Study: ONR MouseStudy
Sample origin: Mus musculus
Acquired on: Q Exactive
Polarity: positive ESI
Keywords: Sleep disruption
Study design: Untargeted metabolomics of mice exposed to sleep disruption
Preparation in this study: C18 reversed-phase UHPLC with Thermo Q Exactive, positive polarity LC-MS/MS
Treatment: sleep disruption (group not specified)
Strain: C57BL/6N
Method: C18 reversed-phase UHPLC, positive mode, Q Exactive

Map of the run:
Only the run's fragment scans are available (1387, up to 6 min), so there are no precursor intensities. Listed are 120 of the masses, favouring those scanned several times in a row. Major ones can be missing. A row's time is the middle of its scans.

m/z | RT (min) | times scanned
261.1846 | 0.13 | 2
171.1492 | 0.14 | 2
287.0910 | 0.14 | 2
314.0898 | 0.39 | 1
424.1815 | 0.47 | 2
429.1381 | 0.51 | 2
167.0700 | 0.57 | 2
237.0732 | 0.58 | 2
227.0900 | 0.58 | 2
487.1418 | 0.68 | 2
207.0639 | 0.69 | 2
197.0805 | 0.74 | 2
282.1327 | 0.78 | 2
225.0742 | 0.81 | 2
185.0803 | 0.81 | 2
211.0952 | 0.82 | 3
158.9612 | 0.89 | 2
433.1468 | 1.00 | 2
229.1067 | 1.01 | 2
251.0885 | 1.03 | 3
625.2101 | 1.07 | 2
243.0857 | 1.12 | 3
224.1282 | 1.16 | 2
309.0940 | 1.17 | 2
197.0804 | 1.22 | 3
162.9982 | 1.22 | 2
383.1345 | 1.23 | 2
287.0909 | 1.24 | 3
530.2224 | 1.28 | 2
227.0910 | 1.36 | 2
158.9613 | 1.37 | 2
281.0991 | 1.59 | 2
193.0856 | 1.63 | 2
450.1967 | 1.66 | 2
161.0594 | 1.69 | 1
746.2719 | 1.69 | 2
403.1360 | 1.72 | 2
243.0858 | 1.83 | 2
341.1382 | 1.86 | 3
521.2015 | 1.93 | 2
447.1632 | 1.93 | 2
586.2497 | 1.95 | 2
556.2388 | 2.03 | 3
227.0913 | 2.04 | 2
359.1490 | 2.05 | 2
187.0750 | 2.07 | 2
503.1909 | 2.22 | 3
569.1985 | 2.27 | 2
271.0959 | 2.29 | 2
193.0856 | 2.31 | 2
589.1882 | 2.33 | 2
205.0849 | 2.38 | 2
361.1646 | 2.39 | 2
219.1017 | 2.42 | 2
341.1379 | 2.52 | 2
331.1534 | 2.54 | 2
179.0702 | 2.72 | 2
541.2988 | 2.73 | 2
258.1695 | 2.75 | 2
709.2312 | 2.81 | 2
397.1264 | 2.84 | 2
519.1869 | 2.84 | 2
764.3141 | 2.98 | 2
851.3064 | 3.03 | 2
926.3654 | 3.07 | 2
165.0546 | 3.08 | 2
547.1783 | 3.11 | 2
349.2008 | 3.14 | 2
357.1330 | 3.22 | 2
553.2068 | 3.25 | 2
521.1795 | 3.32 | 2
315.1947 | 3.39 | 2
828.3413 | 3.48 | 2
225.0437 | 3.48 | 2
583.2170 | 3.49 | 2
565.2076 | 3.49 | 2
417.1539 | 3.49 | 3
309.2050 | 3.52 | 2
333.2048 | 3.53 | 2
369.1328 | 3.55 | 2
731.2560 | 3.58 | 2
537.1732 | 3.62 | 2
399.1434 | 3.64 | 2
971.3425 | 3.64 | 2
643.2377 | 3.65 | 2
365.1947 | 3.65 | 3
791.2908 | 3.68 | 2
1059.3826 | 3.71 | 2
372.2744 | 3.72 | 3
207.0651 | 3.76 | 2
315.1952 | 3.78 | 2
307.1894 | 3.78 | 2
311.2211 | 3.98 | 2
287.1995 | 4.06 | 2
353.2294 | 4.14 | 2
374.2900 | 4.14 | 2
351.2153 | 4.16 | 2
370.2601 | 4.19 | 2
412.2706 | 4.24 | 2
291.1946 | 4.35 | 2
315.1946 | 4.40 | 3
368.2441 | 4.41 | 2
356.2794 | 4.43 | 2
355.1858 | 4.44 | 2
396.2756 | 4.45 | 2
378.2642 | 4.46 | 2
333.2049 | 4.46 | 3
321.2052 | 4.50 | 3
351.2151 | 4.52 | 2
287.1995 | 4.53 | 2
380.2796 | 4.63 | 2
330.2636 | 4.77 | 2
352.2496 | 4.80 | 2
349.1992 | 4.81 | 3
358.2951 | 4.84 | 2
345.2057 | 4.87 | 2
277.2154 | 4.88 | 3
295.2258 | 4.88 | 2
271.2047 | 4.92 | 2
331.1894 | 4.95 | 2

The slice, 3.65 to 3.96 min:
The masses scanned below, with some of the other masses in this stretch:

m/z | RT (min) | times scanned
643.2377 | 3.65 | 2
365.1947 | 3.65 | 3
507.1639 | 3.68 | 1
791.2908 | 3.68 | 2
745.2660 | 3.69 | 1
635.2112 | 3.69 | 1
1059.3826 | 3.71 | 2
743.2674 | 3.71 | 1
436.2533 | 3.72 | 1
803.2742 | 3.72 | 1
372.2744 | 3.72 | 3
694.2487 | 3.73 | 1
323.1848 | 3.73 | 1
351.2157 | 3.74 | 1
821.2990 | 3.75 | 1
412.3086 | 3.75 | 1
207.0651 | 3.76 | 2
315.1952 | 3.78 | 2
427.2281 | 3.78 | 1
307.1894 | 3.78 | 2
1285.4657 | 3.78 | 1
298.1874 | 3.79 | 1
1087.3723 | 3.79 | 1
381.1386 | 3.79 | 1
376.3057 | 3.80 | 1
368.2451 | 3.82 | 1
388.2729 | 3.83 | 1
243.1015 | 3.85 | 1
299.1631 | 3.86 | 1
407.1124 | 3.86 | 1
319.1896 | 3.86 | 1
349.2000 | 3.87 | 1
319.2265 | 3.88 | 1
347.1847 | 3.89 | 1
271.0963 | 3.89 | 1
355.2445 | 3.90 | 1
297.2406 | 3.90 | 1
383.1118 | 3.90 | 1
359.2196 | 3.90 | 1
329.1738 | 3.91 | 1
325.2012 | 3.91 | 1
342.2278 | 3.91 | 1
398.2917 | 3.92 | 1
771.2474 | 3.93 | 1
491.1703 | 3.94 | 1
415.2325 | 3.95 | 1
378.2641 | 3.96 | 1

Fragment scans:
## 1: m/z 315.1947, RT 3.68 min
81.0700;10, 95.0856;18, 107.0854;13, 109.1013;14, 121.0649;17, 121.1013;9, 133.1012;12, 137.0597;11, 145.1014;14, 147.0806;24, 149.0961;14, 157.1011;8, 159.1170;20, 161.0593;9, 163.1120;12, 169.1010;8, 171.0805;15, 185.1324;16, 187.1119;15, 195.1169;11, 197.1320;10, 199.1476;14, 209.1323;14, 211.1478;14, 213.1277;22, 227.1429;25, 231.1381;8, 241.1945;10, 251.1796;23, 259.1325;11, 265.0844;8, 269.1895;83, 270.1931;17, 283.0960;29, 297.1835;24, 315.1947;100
Ion formula C20H27O3+; adduct and structure open.
Candidates, with the chance of each: 14% CC(C)c1ccc2c(c1)C(=O)CC1C(C)(C(=O)O)CCCC21C as [M+H]+; 6% CC(C)(O)c1ccc2c(c1)C(O)CC1C(C)(C(=O)O)CCCC21C as [M+H-H2O]+; 80% none of these
Annotated peaks: 315.1947 = C20H27O3+ (precursor); 297.1835 = C20H25O2+ (H2O lost); 269.1895 = C19H25O+ (CH2O2 lost); 259.1325 = C16H19O3+ (C4H8 lost); 251.1796 = C19H23+ (CH2O2 + H2O lost); 241.1945 = C18H25+ (C2H2O3 lost); 231.1381 = C15H19O2+ (C5H8O lost); 227.1429 = C16H19O+ (C4H8O2 lost); 213.1277 = C15H17O+; 211.1478 = C16H19+; 209.1323 = C16H17+; 199.1476 = C15H19+; 197.1320 = C15H17+; 195.1169 = C15H15+; 187.1119 = C13H15O+; 185.1324 = C14H17+; 171.0805 = C12H11O+; 169.1010 = C13H13+; 163.1120 = C11H15O+; 161.0593 = C10H9O2+; 159.1170 = C12H15+; 157.1011 = C12H13+; 149.0961 = C10H13O+; 147.0806 = C10H11O+; 145.1014 = C11H13+; 133.1012 = C10H13+; 121.1013 = C9H13+; 121.0649 = C8H9O+; 109.1013 = C8H13+; 107.0854 = C8H11+; 95.0856 = C7H11+; 81.0700 = C6H9+

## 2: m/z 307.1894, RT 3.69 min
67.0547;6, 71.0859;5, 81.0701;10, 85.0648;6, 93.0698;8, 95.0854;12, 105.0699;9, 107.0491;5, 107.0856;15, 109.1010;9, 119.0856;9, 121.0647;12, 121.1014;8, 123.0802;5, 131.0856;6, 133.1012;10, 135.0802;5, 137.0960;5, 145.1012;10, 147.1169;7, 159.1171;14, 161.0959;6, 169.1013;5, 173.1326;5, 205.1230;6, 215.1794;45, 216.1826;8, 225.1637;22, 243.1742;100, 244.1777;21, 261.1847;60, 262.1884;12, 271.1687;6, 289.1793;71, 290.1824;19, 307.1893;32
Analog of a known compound (C=CC1(C)CC(O)C2(CCC3C(C)(C(=O)O)CCCC3(C)C2=O)C1); mass difference -28.0313, -C2H4. Ion C18H27O4+, neutral C18H26O4. The formula is firmer than the structure.
Annotated peaks: 307.1893 = C18H27O4+ (precursor); 289.1793 = C18H25O3+ (H2O lost); 271.1687 = C18H23O2+ (2 H2O lost); 261.1847 = C17H25O2+ (CH2O2 lost); 243.1742 = C17H23O+ (CH2O2 + H2O lost); 225.1637 = C17H21+; 215.1794 = C16H23+ (C2H4O4 lost); 173.1326 = C13H17+; 159.1171 = C12H15+; 147.1169 = C11H15+; 145.1012 = C11H13+; 137.0960 = C9H13O+; 135.0802 = C9H11O+; 133.1012 = C10H13+; 131.0856 = C10H11+; 123.0802 = C8H11O+; 121.1014 = C9H13+; 121.0647 = C8H9O+; 119.0856 = C9H11+; 109.1010 = C8H13+; 107.0856 = C8H11+; 105.0699 = C8H9+; 95.0854 = C7H11+; 93.0698 = C7H9+; 81.0701 = C6H9+

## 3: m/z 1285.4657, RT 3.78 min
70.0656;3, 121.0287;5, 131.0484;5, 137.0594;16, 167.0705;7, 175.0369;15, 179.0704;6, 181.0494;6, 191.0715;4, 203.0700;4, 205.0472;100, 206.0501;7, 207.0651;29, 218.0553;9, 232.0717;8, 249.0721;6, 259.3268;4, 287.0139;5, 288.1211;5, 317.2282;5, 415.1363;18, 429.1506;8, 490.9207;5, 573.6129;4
Ion formula C66H77O26+; adduct and structure open. This ion alone may not settle the call. Some main peaks are unassigned, so the spectrum may be mixed.

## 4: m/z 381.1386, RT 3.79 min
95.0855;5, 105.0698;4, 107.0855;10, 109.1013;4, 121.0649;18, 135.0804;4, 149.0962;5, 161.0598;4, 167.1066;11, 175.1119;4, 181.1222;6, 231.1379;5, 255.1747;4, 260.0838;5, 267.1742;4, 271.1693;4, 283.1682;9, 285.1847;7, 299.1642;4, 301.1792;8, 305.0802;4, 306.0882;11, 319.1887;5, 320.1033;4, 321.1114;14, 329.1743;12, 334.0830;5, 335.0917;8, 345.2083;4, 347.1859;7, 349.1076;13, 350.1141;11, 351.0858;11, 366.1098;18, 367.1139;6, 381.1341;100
Fragments with one fitting formula: 149.0962 C10H13O+, 121.0649 C8H9O+, 109.1013 C8H13+, 107.0855 C8H11+, 105.0698 C8H9+, 95.0855 C7H11+. No formula scored well. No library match.

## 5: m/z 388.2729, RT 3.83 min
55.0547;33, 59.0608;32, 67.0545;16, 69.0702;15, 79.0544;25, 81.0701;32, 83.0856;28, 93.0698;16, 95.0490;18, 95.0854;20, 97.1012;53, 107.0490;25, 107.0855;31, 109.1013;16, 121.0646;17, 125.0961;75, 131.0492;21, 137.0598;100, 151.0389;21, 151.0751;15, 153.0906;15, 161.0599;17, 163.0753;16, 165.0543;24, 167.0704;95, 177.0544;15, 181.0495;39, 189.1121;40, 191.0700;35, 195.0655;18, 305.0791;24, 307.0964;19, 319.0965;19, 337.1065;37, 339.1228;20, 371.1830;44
Fragments with one fitting formula: 125.0961 C8H13O+, 109.1013 C8H13+, 107.0855 C8H11+, 97.1012 C7H13+, 95.0854 C7H11+, 93.0698 C7H9+, 83.0856 C6H11+, 81.0701 C6H9+, 79.0544 C6H7+, 69.0702 C5H9+, 67.0545 C5H7+, 59.0608 C2H7N2+, 55.0547 C4H7+. No formula scored well. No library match.

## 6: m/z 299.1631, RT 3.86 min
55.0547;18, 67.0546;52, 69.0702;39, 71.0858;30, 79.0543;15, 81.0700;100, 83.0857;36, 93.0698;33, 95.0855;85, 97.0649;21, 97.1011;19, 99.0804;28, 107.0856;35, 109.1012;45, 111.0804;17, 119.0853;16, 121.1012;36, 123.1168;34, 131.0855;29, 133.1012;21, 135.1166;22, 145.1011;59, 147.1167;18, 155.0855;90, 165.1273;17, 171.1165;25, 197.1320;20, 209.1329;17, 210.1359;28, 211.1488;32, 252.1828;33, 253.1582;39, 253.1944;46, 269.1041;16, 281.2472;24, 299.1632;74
Ion formula probably C19H23O3+.
Annotated peaks: 299.1632 = C19H23O3+ (precursor); 253.1582 = C18H21O+ (CH2O2 lost); 211.1488 = C16H19+ (C3H4O3 lost); 209.1329 = C16H17+ (C3H6O3 lost); 197.1320 = C15H17+; 171.1165 = C13H15+; 165.1273 = C11H17O+; 155.0855 = C12H11+; 147.1167 = C11H15+; 145.1011 = C11H13+; 135.1166 = C10H15+; 133.1012 = C10H13+; 131.0855 = C10H11+; 123.1168 = C9H15+; 121.1012 = C9H13+; 119.0853 = C9H11+; 111.0804 = C7H11O+; 109.1012 = C8H13+; 107.0856 = C8H11+; 99.0804 = C6H11O+; 97.1011 = C7H13+; 97.0649 = C6H9O+; 95.0855 = C7H11+; 93.0698 = C7H9+; 83.0857 = C6H11+; 81.0700 = C6H9+; 79.0543 = C6H7+; 71.0858 = C5H11+; 69.0702 = C5H9+; 67.0546 = C5H7+; 55.0547 = C4H7+

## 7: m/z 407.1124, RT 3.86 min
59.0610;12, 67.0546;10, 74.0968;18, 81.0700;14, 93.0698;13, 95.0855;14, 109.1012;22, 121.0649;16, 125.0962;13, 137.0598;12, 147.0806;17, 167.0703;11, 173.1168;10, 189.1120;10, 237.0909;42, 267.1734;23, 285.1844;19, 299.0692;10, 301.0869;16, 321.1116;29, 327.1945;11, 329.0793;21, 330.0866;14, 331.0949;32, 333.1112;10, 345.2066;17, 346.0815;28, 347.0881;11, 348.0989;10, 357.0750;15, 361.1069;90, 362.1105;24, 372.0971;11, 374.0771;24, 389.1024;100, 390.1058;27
Ion formula C23H19O7+; adduct and structure open.
Annotated peaks: 389.1024 = C23H17O6+ (H2O lost); 374.0771 = C22H14O6+•; 372.0971 = C23H16O5+•; 361.1069 = C22H17O5+ (CH2O2 lost); 357.0750 = C22H13O5+; 348.0989 = C21H16O5+•; 333.1112 = C21H17O4+ (C2H2O3 lost); 331.0949 = C21H15O4+ (C2H4O3 lost); 329.0793 = C21H13O4+ (C2H6O3 lost); 321.1116 = C20H17O4+ (C3H2O3 lost); 301.0869 = C20H13O3+; 299.0692 = C20H11O3+; 237.0909 = C16H13O2+; 167.0703 = C9H11O3+; 147.0806 = C10H11O+; 121.0649 = C8H9O+; 95.0855 = C7H11+; 93.0698 = C7H9+; 81.0700 = C6H9+; 67.0546 = C5H7+

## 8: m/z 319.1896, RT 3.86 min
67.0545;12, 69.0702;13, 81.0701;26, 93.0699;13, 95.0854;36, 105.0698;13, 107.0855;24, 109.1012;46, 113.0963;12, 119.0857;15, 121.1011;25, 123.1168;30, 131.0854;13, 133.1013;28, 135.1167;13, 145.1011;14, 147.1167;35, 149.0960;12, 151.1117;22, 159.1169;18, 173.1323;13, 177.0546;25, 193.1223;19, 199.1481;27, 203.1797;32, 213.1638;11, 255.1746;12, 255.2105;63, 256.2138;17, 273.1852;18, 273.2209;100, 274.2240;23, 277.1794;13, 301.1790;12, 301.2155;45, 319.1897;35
Ion formula C19H27O4+; adduct and structure open.
Annotated peaks: 319.1897 = C19H27O4+ (precursor); 301.1790 = C19H25O3+ (H2O lost); 277.1794 = C17H25O3+ (C2H2O lost); 273.1852 = C18H25O2+ (CH2O2 lost); 255.1746 = C18H23O+ (CH2O2 + H2O lost); 213.1638 = C16H21+; 203.1797 = C15H23+; 199.1481 = C15H19+; 193.1223 = C12H17O2+; 177.0546 = C10H9O3+; 173.1323 = C13H17+; 159.1169 = C12H15+; 151.1117 = C10H15O+; 149.0960 = C10H13O+; 147.1167 = C11H15+; 145.1011 = C11H13+; 135.1167 = C10H15+; 133.1013 = C10H13+; 131.0854 = C10H11+; 123.1168 = C9H15+; 121.1011 = C9H13+; 119.0857 = C9H11+; 113.0963 = C7H13O+; 109.1012 = C8H13+; 107.0855 = C8H11+; 105.0698 = C8H9+; 95.0854 = C7H11+; 93.0699 = C7H9+; 81.0701 = C6H9+; 69.0702 = C5H9+; 67.0545 = C5H7+

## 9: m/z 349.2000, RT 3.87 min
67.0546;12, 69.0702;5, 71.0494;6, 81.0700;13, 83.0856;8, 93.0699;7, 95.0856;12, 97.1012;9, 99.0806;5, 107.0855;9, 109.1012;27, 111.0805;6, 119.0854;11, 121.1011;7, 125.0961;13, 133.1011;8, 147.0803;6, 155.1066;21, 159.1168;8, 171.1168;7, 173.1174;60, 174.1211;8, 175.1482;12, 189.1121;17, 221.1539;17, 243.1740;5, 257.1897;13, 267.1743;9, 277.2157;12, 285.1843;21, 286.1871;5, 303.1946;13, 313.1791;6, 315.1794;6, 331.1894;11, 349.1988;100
Ion formula C20H29O5+; adduct and structure open. This scan alone may not settle the call.
Annotated peaks: 349.1988 = C20H29O5+ (precursor); 331.1894 = C20H27O4+ (H2O lost); 313.1791 = C20H25O3+ (2 H2O lost); 303.1946 = C19H27O3+ (CH2O2 lost); 285.1843 = C19H25O2+ (CH2O2 + H2O lost); 277.2157 = C18H29O2+ (C2O3 lost); 267.1743 = C19H23O+; 257.1897 = C18H25O+ (C2H4O4 lost); 243.1740 = C17H23O+; 221.1539 = C14H21O2+; 189.1121 = C9H17O4+; 175.1482 = C13H19+; 173.1174 = C9H17O3+; 171.1168 = C13H15+; 159.1168 = C12H15+; 155.1066 = C9H15O2+; 147.0803 = C10H11O+; 133.1011 = C10H13+; 125.0961 = C8H13O+; 121.1011 = C9H13+; 119.0854 = C9H11+; 111.0805 = C7H11O+; 109.1012 = C8H13+; 107.0855 = C8H11+; 99.0806 = C6H11O+; 97.1012 = C7H13+; 95.0856 = C7H11+; 93.0699 = C7H9+; 83.0856 = C6H11+; 81.0700 = C6H9+; 71.0494 = C4H7O+; 69.0702 = C5H9+; 67.0546 = C5H7+

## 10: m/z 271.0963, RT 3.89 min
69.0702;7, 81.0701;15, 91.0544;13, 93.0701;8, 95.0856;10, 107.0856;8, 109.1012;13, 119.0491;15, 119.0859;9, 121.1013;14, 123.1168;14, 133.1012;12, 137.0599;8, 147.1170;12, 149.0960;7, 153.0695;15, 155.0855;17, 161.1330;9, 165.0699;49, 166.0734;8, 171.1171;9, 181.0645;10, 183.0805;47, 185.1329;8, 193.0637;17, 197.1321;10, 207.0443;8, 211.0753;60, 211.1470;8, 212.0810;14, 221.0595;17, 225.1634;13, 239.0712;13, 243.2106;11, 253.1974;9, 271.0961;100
Ion formula C16H15O4+; adduct and structure open.
Annotated peaks: 271.0961 = C16H15O4+ (precursor); 239.0712 = C15H11O3+ (CH4O lost); 221.0595 = C15H9O2+; 211.0753 = C14H11O2+ (C2H4O2 lost); 183.0805 = C13H11O+ (C3H4O3 lost); 181.0645 = C13H9O+ (C3H6O3 lost); 171.1171 = C13H15+ (C3O4 lost); 165.0699 = C13H9+; 155.0855 = C12H11+; 153.0695 = C12H9+; 119.0859 = C9H11+; 119.0491 = C8H7O+; 107.0856 = C8H11+; 93.0701 = C7H9+; 91.0544 = C7H7+; 81.0701 = C6H9+; 69.0702 = C5H9+

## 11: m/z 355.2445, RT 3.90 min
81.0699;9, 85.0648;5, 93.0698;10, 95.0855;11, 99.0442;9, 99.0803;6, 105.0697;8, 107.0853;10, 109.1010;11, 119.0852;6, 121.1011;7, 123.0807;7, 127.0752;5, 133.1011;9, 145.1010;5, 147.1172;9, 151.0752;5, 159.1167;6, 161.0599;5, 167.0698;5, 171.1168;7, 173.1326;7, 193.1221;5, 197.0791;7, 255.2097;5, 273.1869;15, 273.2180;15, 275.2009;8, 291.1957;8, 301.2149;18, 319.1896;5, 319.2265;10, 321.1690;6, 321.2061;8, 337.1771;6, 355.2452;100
Fragments with one fitting formula: 173.1326 C13H17+, 171.1168 C13H15+, 159.1167 C12H15+, 147.1172 C11H15+, 145.1010 C11H13+, 133.1011 C10H13+, 123.0807 C8H11O+, 121.1011 C9H13+, 119.0852 C9H11+, 109.1010 C8H13+, 107.0853 C8H11+, 105.0697 C8H9+, 99.0442 C5H7O2+, 95.0855 C7H11+, 93.0698 C7H9+, 85.0648 C5H9O+, 81.0699 C6H9+. No formula scored well. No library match.

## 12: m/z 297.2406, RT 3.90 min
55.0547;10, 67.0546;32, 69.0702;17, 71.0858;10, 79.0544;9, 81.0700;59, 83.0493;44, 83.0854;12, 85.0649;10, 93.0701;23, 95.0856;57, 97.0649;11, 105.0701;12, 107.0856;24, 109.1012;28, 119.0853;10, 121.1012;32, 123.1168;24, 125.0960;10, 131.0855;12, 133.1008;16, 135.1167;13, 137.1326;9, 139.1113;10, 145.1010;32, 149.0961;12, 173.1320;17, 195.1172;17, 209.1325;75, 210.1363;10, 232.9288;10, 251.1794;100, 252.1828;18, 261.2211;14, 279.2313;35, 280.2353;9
Ion formula C18H33O3+; adduct and structure open.
Annotated peaks: 279.2313 = C18H31O2+ (H2O lost); 261.2211 = C18H29O+ (2 H2O lost); 149.0961 = C10H13O+; 145.1010 = C11H13+; 139.1113 = C9H15O+; 137.1326 = C10H17+; 135.1167 = C10H15+; 133.1008 = C10H13+; 131.0855 = C10H11+; 125.0960 = C8H13O+; 123.1168 = C9H15+; 121.1012 = C9H13+; 119.0853 = C9H11+; 109.1012 = C8H13+; 107.0856 = C8H11+; 105.0701 = C8H9+; 97.0649 = C6H9O+; 95.0856 = C7H11+; 93.0701 = C7H9+; 85.0649 = C5H9O+; 83.0854 = C6H11+; 83.0493 = C5H7O+; 81.0700 = C6H9+; 79.0544 = C6H7+; 71.0858 = C5H11+; 69.0702 = C5H9+; 67.0546 = C5H7+; 55.0547 = C4H7+

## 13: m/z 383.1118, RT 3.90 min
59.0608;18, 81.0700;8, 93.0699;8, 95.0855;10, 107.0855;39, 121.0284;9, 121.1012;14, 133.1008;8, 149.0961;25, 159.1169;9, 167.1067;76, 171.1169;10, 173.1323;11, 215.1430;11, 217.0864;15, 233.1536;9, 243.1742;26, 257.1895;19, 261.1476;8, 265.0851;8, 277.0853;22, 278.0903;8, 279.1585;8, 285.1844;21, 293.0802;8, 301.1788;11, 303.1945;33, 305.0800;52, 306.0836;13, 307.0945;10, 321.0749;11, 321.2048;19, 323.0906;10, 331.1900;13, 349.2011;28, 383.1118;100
Likely formula C21H18O7 ([M+H]+, ion C21H19O7+).

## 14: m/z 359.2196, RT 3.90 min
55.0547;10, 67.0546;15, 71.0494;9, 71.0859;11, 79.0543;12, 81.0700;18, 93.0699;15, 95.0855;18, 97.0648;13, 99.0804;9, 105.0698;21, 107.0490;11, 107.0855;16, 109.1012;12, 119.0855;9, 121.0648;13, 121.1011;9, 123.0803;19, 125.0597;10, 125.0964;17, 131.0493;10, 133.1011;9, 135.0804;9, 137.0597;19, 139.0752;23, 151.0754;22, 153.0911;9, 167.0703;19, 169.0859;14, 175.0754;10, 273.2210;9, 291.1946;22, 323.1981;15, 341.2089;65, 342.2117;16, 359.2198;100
Likely formula C20H32O4 ([M+Na]+, ion C20H32NaO4+). This scan alone may not settle the call.
Annotated peaks: 359.2198 = C20H32NaO4+ (precursor); 341.2089 = C20H30NaO3+ (H2O lost); 291.1946 = C18H27O3+ (C2H5NaO lost); 273.2210 = C19H29O+ (CH3NaO3 lost); 175.0754 = C11H11O2+; 169.0859 = C9H13O3+; 167.0703 = C9H11O3+; 153.0911 = C9H13O2+; 151.0754 = C9H11O2+; 139.0752 = C8H11O2+; 135.0804 = C9H11O+; 133.1011 = C10H13+; 131.0493 = C9H7O+; 125.0964 = C8H13O+; 125.0597 = C7H9O2+; 123.0803 = C8H11O+; 121.1011 = C9H13+; 121.0648 = C8H9O+; 119.0855 = C9H11+; 109.1012 = C8H13+; 107.0855 = C8H11+; 107.0490 = C7H7O+; 105.0698 = C8H9+; 99.0804 = C6H11O+; 97.0648 = C6H9O+; 95.0855 = C7H11+; 93.0699 = C7H9+; 81.0700 = C6H9+; 79.0543 = C6H7+; 71.0859 = C5H11+; 71.0494 = C4H7O+; 67.0546 = C5H7+; 55.0547 = C4H7+

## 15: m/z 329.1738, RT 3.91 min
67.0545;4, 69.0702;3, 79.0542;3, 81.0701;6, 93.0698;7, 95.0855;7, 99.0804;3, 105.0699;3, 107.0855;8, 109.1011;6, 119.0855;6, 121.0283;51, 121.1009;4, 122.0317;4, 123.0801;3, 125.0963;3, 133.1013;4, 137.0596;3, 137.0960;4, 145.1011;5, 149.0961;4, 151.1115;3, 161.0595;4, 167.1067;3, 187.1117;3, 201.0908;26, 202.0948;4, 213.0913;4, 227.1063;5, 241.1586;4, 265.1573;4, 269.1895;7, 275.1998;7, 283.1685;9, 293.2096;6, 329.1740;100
Ion formula C20H25O4+; adduct and structure open.
Annotated peaks: 329.1740 = C20H25O4+ (precursor); 283.1685 = C19H23O2+ (CH2O2 lost); 265.1573 = C19H21O+ (CH2O2 + H2O lost); 241.1586 = C17H21O+ (C3H4O3 lost); 227.1063 = C15H15O2+; 213.0913 = C14H13O2+; 201.0908 = C13H13O2+; 187.1117 = C13H15O+; 167.1067 = C10H15O2+; 161.0595 = C10H9O2+; 151.1115 = C10H15O+; 149.0961 = C10H13O+; 145.1011 = C11H13+; 137.0960 = C9H13O+; 133.1013 = C10H13+; 125.0963 = C8H13O+; 123.0801 = C8H11O+; 121.1009 = C9H13+; 121.0283 = C7H5O2+; 119.0855 = C9H11+; 109.1011 = C8H13+; 107.0855 = C8H11+; 105.0699 = C8H9+; 99.0804 = C6H11O+; 95.0855 = C7H11+; 93.0698 = C7H9+; 81.0701 = C6H9+; 79.0542 = C6H7+; 69.0702 = C5H9+; 67.0545 = C5H7+

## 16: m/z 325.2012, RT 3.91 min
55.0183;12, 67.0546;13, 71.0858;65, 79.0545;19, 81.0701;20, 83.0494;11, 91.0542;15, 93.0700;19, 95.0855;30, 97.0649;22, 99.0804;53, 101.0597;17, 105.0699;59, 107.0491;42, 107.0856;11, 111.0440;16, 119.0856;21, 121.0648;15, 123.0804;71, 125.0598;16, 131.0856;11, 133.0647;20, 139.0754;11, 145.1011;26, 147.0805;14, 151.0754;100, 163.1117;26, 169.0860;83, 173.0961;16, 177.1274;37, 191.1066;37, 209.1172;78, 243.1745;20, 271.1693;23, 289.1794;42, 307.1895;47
Ion formula C18H29O5+; adduct and structure open.
Annotated peaks: 307.1895 = C18H27O4+ (H2O lost); 289.1794 = C18H25O3+ (2 H2O lost); 271.1693 = C18H23O2+ (3 H2O lost); 243.1745 = C17H23O+; 209.1172 = C12H17O3+; 191.1066 = C12H15O2+; 177.1274 = C12H17O+; 173.0961 = C12H13O+; 169.0860 = C9H13O3+; 163.1117 = C11H15O+; 151.0754 = C9H11O2+; 147.0805 = C10H11O+; 145.1011 = C11H13+; 139.0754 = C8H11O2+; 133.0647 = C9H9O+; 131.0856 = C10H11+; 125.0598 = C7H9O2+; 123.0804 = C8H11O+; 121.0648 = C8H9O+; 119.0856 = C9H11+; 111.0440 = C6H7O2+; 107.0856 = C8H11+; 107.0491 = C7H7O+; 105.0699 = C8H9+; 101.0597 = C5H9O2+; 99.0804 = C6H11O+; 97.0649 = C6H9O+; 95.0855 = C7H11+; 93.0700 = C7H9+; 91.0542 = C7H7+; 83.0494 = C5H7O+; 81.0701 = C6H9+; 79.0545 = C6H7+; 71.0858 = C5H11+; 67.0546 = C5H7+; 55.0183 = C3H3O+

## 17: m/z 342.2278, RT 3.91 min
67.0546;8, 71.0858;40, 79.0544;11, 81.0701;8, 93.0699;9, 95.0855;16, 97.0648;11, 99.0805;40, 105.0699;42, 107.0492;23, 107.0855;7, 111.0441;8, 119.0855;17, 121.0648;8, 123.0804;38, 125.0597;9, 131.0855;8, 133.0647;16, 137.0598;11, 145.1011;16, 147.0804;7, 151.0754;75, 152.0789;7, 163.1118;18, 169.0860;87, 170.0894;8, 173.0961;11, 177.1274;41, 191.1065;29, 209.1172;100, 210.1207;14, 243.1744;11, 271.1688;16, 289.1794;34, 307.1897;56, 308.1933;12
Likely formula C18H28O5 ([M+NH4]+, ion C18H32NO5+).
Annotated peaks: 307.1897 = C18H27O4+ (H2O + NH3 lost); 289.1794 = C18H25O3+ (2 H2O + NH3 lost); 271.1688 = C18H23O2+; 243.1744 = C17H23O+; 209.1172 = C12H17O3+; 177.1274 = C12H17O+; 173.0961 = C12H13O+; 169.0860 = C9H13O3+; 163.1118 = C11H15O+; 151.0754 = C9H11O2+; 147.0804 = C10H11O+; 145.1011 = C11H13+; 133.0647 = C9H9O+; 131.0855 = C10H11+; 125.0597 = C7H9O2+; 123.0804 = C8H11O+; 121.0648 = C8H9O+; 119.0855 = C9H11+; 111.0441 = C6H7O2+; 107.0855 = C8H11+; 107.0492 = C7H7O+; 105.0699 = C8H9+; 99.0805 = C6H11O+; 97.0648 = C6H9O+; 95.0855 = C7H11+; 93.0699 = C7H9+; 81.0701 = C6H9+; 79.0544 = C6H7+; 71.0858 = C5H11+; 67.0546 = C5H7+

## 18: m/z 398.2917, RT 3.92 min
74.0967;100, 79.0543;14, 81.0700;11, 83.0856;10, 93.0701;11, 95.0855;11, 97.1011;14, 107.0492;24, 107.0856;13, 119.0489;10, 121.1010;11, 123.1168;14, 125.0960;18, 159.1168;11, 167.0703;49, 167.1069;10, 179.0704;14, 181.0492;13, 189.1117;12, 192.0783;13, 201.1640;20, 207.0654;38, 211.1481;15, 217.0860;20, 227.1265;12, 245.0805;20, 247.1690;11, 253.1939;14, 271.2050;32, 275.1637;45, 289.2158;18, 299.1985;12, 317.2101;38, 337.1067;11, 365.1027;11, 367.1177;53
Fragments with one fitting formula: 159.1168 C12H15+, 123.1168 C9H15+, 121.1010 C9H13+, 107.0856 C8H11+, 107.0492 C7H7O+, 97.1011 C7H13+, 95.0855 C7H11+, 93.0701 C7H9+, 83.0856 C6H11+, 81.0700 C6H9+, 79.0543 C6H7+, 74.0967 C4H12N+. No formula scored well. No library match.

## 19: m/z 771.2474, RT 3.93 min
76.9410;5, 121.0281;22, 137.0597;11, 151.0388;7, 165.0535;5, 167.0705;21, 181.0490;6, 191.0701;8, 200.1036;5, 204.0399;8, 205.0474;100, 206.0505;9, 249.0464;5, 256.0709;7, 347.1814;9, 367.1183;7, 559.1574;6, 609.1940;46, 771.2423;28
Ion formula probably C36H44NaO17+. This ion alone may not settle the call.
Annotated peaks: 771.2423 = C36H44NaO17+ (precursor); 609.1940 = C30H34NaO12+; 559.1574 = C29H28NaO10+; 367.1183 = C21H19O6+; 347.1814 = C18H28NaO5+; 205.0474 = C9H10NaO4+; 191.0701 = C11H11O3+; 181.0490 = C9H9O4+; 167.0705 = C9H11O3+; 151.0388 = C8H7O3+; 121.0281 = C7H5O2+

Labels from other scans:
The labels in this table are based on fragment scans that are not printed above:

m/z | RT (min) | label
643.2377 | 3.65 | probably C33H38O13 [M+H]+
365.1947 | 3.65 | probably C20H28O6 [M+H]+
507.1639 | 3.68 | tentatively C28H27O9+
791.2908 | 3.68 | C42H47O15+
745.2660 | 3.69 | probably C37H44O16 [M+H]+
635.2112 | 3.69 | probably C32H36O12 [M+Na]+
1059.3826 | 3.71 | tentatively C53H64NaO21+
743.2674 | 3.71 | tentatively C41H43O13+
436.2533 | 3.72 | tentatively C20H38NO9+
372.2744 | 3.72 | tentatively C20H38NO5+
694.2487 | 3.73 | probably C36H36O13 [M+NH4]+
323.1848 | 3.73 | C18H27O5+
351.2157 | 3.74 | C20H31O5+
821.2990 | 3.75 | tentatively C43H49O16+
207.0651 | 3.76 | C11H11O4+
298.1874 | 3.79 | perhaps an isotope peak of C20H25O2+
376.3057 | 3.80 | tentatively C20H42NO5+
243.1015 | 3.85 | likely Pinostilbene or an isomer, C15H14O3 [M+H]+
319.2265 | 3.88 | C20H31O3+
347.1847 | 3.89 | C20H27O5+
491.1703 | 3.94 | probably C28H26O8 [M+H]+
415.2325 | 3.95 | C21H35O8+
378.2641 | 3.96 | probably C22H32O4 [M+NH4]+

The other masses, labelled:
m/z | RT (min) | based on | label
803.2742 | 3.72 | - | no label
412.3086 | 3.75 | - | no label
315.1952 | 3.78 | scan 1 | C20H27O3+
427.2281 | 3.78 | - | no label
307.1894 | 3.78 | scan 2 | C18H27O4+
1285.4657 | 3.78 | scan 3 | probably C66H77O26+ (the spectrum may be mixed)
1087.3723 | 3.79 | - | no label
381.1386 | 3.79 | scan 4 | no label
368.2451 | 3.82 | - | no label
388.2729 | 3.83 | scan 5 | no label
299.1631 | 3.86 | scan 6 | tentatively C19H23O3+
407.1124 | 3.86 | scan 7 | C23H19O7+
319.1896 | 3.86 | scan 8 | C19H27O4+
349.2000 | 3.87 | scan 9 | probably C20H29O5+
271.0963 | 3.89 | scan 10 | C16H15O4+
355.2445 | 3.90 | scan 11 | no label
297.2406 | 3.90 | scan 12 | C18H33O3+
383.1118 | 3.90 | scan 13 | probably C21H18O7 [M+H]+
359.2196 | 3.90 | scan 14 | probably C20H32O4 [M+Na]+
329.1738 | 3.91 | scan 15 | C20H25O4+
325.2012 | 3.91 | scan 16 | C18H29O5+
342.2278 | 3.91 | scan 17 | probably C18H28O5 [M+NH4]+
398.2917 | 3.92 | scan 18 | no label
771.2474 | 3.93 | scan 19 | tentatively C36H44NaO17+